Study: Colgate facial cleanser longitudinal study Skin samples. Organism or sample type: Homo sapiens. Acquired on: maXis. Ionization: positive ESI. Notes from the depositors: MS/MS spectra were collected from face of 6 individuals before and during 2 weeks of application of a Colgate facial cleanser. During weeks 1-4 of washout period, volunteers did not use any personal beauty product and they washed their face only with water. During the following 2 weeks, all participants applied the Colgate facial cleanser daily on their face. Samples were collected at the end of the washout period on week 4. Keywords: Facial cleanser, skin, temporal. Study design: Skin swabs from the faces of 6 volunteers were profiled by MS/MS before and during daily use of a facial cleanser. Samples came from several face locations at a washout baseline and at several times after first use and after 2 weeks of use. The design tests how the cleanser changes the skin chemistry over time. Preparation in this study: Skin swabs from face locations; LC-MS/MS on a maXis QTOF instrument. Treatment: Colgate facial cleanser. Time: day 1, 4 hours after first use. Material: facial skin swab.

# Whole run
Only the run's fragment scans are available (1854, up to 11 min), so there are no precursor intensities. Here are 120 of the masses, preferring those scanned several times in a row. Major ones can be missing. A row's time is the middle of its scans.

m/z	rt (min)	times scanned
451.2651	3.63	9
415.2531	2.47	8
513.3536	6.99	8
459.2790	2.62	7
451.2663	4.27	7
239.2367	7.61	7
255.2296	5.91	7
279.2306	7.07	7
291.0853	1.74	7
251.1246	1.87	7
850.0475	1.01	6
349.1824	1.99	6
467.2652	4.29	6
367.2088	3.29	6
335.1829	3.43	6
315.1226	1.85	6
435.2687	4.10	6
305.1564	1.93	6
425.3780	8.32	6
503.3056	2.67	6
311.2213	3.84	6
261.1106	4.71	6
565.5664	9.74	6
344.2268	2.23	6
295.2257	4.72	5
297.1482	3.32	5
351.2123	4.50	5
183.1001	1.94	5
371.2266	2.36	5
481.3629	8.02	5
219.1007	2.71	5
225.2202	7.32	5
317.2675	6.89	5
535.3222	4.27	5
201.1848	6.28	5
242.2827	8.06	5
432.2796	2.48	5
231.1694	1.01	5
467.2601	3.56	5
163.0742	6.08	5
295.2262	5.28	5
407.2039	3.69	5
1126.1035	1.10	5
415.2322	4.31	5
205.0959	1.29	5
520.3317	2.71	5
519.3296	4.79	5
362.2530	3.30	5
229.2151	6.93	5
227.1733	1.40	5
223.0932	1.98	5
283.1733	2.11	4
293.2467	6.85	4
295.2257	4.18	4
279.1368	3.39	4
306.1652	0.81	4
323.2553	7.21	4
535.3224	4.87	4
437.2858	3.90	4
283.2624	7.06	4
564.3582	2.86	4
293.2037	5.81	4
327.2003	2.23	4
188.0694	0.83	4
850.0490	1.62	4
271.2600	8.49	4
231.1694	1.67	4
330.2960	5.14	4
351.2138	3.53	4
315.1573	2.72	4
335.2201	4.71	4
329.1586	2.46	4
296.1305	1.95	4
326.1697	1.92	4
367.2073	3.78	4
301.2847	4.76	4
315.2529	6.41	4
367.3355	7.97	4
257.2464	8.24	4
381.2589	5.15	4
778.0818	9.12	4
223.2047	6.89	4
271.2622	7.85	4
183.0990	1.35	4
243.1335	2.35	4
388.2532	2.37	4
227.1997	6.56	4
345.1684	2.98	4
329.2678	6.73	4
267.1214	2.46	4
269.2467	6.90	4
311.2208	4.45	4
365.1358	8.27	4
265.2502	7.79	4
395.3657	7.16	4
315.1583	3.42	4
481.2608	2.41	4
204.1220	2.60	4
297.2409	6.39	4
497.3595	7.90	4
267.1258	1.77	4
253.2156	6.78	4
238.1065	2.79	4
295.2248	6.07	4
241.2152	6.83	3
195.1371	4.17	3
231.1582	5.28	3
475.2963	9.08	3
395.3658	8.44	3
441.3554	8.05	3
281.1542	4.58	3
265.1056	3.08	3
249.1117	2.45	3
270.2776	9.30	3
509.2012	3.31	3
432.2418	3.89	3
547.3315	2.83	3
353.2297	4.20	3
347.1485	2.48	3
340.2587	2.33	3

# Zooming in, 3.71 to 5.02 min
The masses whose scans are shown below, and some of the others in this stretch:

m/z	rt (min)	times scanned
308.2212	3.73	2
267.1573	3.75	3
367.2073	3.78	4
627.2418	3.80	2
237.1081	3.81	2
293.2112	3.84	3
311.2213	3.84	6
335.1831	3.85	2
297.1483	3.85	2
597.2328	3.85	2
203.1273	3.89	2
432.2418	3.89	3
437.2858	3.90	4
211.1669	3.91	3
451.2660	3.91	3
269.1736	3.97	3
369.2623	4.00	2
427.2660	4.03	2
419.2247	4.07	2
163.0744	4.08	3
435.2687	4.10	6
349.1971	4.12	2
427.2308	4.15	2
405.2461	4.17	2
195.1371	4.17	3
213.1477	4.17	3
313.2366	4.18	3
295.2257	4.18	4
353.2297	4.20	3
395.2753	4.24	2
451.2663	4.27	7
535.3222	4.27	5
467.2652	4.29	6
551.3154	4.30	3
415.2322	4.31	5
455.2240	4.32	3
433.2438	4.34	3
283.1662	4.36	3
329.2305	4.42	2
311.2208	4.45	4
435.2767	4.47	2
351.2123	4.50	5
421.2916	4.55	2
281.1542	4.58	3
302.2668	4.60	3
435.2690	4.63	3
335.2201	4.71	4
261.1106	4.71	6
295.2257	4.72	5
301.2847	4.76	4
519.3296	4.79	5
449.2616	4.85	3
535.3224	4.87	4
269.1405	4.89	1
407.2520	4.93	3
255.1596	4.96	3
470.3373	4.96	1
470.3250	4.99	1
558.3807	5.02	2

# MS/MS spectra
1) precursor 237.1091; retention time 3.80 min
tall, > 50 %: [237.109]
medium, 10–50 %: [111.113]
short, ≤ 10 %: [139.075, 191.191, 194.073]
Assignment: Tentative composition C11H18NaO4+. This scan alone may not settle the call.

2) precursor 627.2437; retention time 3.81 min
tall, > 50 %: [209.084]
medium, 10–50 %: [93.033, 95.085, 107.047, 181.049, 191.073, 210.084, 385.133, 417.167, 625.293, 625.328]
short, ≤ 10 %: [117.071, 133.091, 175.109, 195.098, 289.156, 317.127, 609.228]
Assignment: Tentative composition C33H39O12+. This scan alone may not settle the call. Some main peaks are unassigned, so the spectrum may be mixed.

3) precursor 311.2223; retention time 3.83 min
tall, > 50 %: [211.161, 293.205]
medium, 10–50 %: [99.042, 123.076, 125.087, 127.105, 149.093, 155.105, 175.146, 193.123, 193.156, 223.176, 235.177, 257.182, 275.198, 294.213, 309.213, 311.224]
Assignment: Ion formula C18H31O4+; adduct and structure open. This scan alone may not settle the call. Some main peaks are unassigned, so the spectrum may be mixed.

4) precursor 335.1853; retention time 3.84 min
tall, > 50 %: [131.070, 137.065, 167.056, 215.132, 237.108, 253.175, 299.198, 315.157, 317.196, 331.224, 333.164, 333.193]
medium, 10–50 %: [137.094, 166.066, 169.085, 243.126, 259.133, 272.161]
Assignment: Tentative composition C17H28NaO5+. This scan alone may not settle the call.

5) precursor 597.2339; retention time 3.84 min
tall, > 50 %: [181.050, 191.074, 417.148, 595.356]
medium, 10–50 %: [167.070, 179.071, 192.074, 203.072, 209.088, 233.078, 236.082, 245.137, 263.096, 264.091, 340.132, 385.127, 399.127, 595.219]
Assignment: Tentative composition C32H37O11+. This scan alone may not settle the call.

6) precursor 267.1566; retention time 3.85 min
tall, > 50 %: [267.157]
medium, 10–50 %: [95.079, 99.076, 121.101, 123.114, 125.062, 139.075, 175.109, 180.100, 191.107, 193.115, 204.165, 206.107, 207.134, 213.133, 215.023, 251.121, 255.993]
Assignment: Tentative composition C15H23O4+. This scan alone may not settle the call. Some main peaks are unassigned, so the spectrum may be mixed.

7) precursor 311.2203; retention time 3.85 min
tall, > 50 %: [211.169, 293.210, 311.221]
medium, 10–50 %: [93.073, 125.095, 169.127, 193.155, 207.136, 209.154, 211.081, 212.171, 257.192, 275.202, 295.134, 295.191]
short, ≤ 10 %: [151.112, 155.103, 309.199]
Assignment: Tentative composition C18H31O4+.
Peak assignments: 125.095 C8H13O+ | 151.112 C10H15O+ | 209.154 C13H21O2+ | 211.169 C13H23O2+ | 275.202 C18H27O2+ (2 H2O lost) | 293.210 C18H29O3+ (H2O lost) | 295.191 C17H27O4+ (CH4 lost) | 311.221 precursor

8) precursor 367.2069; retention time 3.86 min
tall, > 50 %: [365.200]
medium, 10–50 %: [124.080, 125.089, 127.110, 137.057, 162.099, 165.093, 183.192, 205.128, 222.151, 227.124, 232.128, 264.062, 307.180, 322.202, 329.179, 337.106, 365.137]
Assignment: Tentative composition C18H32NaO6+. This scan alone may not settle the call. Some main peaks are unassigned, so the spectrum may be mixed.

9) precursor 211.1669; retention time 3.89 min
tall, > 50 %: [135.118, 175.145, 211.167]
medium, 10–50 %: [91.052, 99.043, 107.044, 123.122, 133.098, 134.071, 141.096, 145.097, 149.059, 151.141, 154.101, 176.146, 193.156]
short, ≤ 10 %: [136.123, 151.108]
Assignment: Neutral losses: H2O to 193.156, 2 H2O to 175.145. Small ions: 135.118 C10H15+.

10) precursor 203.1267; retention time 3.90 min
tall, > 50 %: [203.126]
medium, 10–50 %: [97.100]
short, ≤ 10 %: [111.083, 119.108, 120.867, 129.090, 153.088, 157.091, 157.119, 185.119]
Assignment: Ion formula C10H19O4+; adduct and structure open. This scan alone may not settle the call.

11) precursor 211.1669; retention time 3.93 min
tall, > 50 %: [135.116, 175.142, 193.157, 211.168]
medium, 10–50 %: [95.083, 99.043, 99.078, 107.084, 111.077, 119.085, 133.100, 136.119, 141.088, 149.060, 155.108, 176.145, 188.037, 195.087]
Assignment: Ion formula C13H23O2+; adduct and structure open. This scan alone may not settle the call.

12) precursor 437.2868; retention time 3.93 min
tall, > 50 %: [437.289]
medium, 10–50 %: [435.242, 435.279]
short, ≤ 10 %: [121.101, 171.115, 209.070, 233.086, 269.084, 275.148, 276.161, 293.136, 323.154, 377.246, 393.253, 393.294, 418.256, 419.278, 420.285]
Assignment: Neutral losses: H2O to 419.278. Small ions: 121.101 C9H13+.

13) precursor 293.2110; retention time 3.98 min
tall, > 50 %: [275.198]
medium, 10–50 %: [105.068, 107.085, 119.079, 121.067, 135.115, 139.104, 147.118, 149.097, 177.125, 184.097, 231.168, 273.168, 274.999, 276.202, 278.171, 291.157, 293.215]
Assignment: Likely formula C18H28O3 ([M+H]+, ion C18H29O3+). Some main peaks are unassigned, so the spectrum may be mixed.

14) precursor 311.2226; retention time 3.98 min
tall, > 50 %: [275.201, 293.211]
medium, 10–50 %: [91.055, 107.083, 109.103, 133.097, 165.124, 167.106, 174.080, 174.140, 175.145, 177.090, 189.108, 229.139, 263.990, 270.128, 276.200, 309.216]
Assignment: Likely formula C18H30O4 ([M+H]+, ion C18H31O4+). Some main peaks are unassigned, so the spectrum may be mixed.

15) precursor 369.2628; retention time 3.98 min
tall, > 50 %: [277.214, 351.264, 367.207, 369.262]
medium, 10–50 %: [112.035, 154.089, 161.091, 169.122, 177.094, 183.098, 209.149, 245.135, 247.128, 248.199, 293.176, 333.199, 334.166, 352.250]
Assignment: Tentative composition C21H37O5+. Some main peaks are unassigned, so the spectrum may be mixed.

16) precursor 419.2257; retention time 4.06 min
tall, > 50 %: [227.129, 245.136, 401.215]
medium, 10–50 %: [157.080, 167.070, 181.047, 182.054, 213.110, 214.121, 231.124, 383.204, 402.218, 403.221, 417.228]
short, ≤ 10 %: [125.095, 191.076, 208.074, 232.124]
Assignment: Tentative composition C20H35O9+.
Peak assignments: 125.095 C8H13O+ | 167.070 C9H11O3+ | 213.110 C11H17O4+ | 227.129 C12H19O4+ | 231.124 C11H19O5+ | 245.136 C12H21O5+ | 383.204 C20H31O7+ (2 H2O lost) | 401.215 C20H33O8+ (H2O lost)

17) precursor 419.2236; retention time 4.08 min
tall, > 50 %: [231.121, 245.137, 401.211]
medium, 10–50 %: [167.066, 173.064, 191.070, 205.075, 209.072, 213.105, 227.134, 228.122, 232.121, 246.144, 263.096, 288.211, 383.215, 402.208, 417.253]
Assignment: Tentative composition C20H35O9+. This scan alone may not settle the call. Some main peaks are unassigned, so the spectrum may be mixed.

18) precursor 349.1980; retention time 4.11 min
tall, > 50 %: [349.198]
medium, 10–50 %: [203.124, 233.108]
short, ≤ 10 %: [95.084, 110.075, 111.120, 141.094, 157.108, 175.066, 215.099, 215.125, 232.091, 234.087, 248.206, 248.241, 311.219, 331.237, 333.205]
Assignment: Tentative composition C20H29O5+. This scan alone may not settle the call.

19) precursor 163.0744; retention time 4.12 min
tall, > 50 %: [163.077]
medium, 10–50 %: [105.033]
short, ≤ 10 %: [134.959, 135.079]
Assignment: Tentative composition C10H11O2+. May be an in-source fragment.
Peak assignments: 105.033 C7H5O+ (C3H6O lost) | 163.077 precursor

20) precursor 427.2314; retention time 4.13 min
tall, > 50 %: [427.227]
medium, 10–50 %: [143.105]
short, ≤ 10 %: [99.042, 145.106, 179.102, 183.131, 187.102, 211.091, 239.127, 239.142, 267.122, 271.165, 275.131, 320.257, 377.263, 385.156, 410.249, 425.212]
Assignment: Tentative composition C20H36NaO8+. Another ion of the same compound would help confirm this.

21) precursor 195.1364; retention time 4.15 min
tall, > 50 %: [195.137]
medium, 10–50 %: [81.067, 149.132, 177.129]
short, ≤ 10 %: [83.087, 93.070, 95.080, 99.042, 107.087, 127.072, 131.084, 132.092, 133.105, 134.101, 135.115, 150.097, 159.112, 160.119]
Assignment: Ion formula C12H19O2+; adduct and structure open.

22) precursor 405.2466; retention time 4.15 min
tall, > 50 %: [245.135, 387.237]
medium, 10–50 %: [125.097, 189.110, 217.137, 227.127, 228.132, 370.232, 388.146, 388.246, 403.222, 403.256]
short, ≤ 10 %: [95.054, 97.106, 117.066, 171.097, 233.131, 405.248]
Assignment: Ion formula C20H37O8+; adduct and structure open. This scan alone may not settle the call.

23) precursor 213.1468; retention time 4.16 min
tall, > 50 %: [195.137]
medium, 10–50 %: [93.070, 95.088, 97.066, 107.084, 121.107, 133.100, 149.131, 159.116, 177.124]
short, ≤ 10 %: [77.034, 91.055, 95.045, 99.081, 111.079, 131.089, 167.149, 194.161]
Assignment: Likely formula C12H20O3 ([M+H]+, ion C12H21O3+). This scan alone may not settle the call.
Possible structures for C12H20O3 [M+H]+ (probability): 5-(6-Methyl-6-hydroxyheptyl)furan-2(5H)-one, CC(C)(O)CCCCCC1C=CC(=O)O1, p=0.28 | something else, p=0.72
Peak assignments: 91.055 C7H7+ | 93.070 C7H9+ | 99.081 C6H11O+ | 111.079 C7H11O+ | 133.100 C10H13+ | 159.116 C12H15+ (3 H2O lost) | 195.137 C12H19O2+ (H2O lost)

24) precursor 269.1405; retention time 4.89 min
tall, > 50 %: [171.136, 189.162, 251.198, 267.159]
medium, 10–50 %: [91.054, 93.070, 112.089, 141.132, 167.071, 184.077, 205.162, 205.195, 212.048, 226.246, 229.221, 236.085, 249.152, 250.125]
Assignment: Small ions: 93.070 C7H9+, 91.054 C7H7+. Often a marker: 91.054 (benzyl or tropylium); isomers are possible.

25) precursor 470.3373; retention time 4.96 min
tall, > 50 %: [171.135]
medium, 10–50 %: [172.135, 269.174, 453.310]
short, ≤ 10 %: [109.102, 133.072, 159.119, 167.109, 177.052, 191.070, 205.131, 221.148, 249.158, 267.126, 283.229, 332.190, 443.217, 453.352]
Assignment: Tentative composition C28H44N3O3+.
Peak assignments: 109.102 C8H13+ | 191.070 C11H11O3+ | 249.158 C14H21N2O2+ | 453.310 C28H41N2O3+ (NH3 lost)

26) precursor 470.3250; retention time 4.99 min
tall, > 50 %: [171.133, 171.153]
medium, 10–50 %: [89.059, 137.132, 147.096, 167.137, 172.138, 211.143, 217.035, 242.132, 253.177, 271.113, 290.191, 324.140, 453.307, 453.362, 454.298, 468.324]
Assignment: Small ions: 137.132 C10H17+, 89.059 C4H9O2+. Often a marker: 89.059 (polyethylene glycol unit); isomers are possible.

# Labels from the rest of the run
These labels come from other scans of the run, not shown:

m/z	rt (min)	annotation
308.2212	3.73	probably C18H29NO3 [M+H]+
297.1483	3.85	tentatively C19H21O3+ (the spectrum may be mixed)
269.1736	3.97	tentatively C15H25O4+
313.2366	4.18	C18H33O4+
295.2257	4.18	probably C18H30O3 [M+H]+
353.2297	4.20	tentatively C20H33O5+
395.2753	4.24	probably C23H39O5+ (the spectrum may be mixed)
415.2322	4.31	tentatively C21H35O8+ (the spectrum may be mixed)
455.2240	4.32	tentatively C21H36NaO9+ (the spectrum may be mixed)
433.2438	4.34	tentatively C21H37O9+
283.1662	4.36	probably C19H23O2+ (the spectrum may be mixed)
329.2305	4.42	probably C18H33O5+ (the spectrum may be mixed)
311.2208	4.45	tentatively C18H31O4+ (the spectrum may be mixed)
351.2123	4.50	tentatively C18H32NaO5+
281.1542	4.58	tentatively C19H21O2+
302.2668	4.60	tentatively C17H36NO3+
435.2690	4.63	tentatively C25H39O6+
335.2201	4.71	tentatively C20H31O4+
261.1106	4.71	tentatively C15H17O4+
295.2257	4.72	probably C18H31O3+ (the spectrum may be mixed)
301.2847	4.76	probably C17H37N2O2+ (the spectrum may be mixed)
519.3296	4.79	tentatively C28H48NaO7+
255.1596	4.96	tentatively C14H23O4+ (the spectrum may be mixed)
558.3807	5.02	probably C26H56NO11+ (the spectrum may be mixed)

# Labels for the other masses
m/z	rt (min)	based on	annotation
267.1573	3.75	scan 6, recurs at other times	tentatively C15H23O4+ (the spectrum may be mixed) (perhaps background, or a peak's tail)
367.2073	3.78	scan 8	tentatively C18H32NaO6+ (the spectrum may be mixed)
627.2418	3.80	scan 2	tentatively C33H39O12+ (the spectrum may be mixed)
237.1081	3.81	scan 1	tentatively C11H18NaO4+
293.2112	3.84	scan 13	probably C18H28O3 [M+H]+ (the spectrum may be mixed)
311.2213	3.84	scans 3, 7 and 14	probably C18H30O4 [M+H]+ (the spectrum may be mixed)
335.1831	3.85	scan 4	tentatively C17H28NaO5+
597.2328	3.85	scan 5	tentatively C32H37O11+
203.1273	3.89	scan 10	probably C10H19O4+
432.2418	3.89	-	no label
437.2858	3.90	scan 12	no label
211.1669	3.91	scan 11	probably C13H23O2+
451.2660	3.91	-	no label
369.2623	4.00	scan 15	tentatively C21H37O5+ (the spectrum may be mixed)
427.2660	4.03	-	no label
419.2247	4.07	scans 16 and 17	tentatively C20H35O9+
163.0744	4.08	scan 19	tentatively C10H11O2+
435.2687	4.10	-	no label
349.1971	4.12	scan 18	tentatively C20H29O5+
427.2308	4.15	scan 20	tentatively C20H36NaO8+
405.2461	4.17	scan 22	probably C20H37O8+
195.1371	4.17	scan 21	probably C12H19O2+
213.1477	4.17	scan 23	probably C12H20O3 [M+H]+
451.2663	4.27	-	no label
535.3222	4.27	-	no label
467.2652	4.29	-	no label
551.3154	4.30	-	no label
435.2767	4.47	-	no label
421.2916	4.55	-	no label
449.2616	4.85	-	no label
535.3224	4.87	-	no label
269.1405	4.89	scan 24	no label
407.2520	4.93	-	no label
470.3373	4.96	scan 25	tentatively C28H44N3O3+
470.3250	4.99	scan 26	no label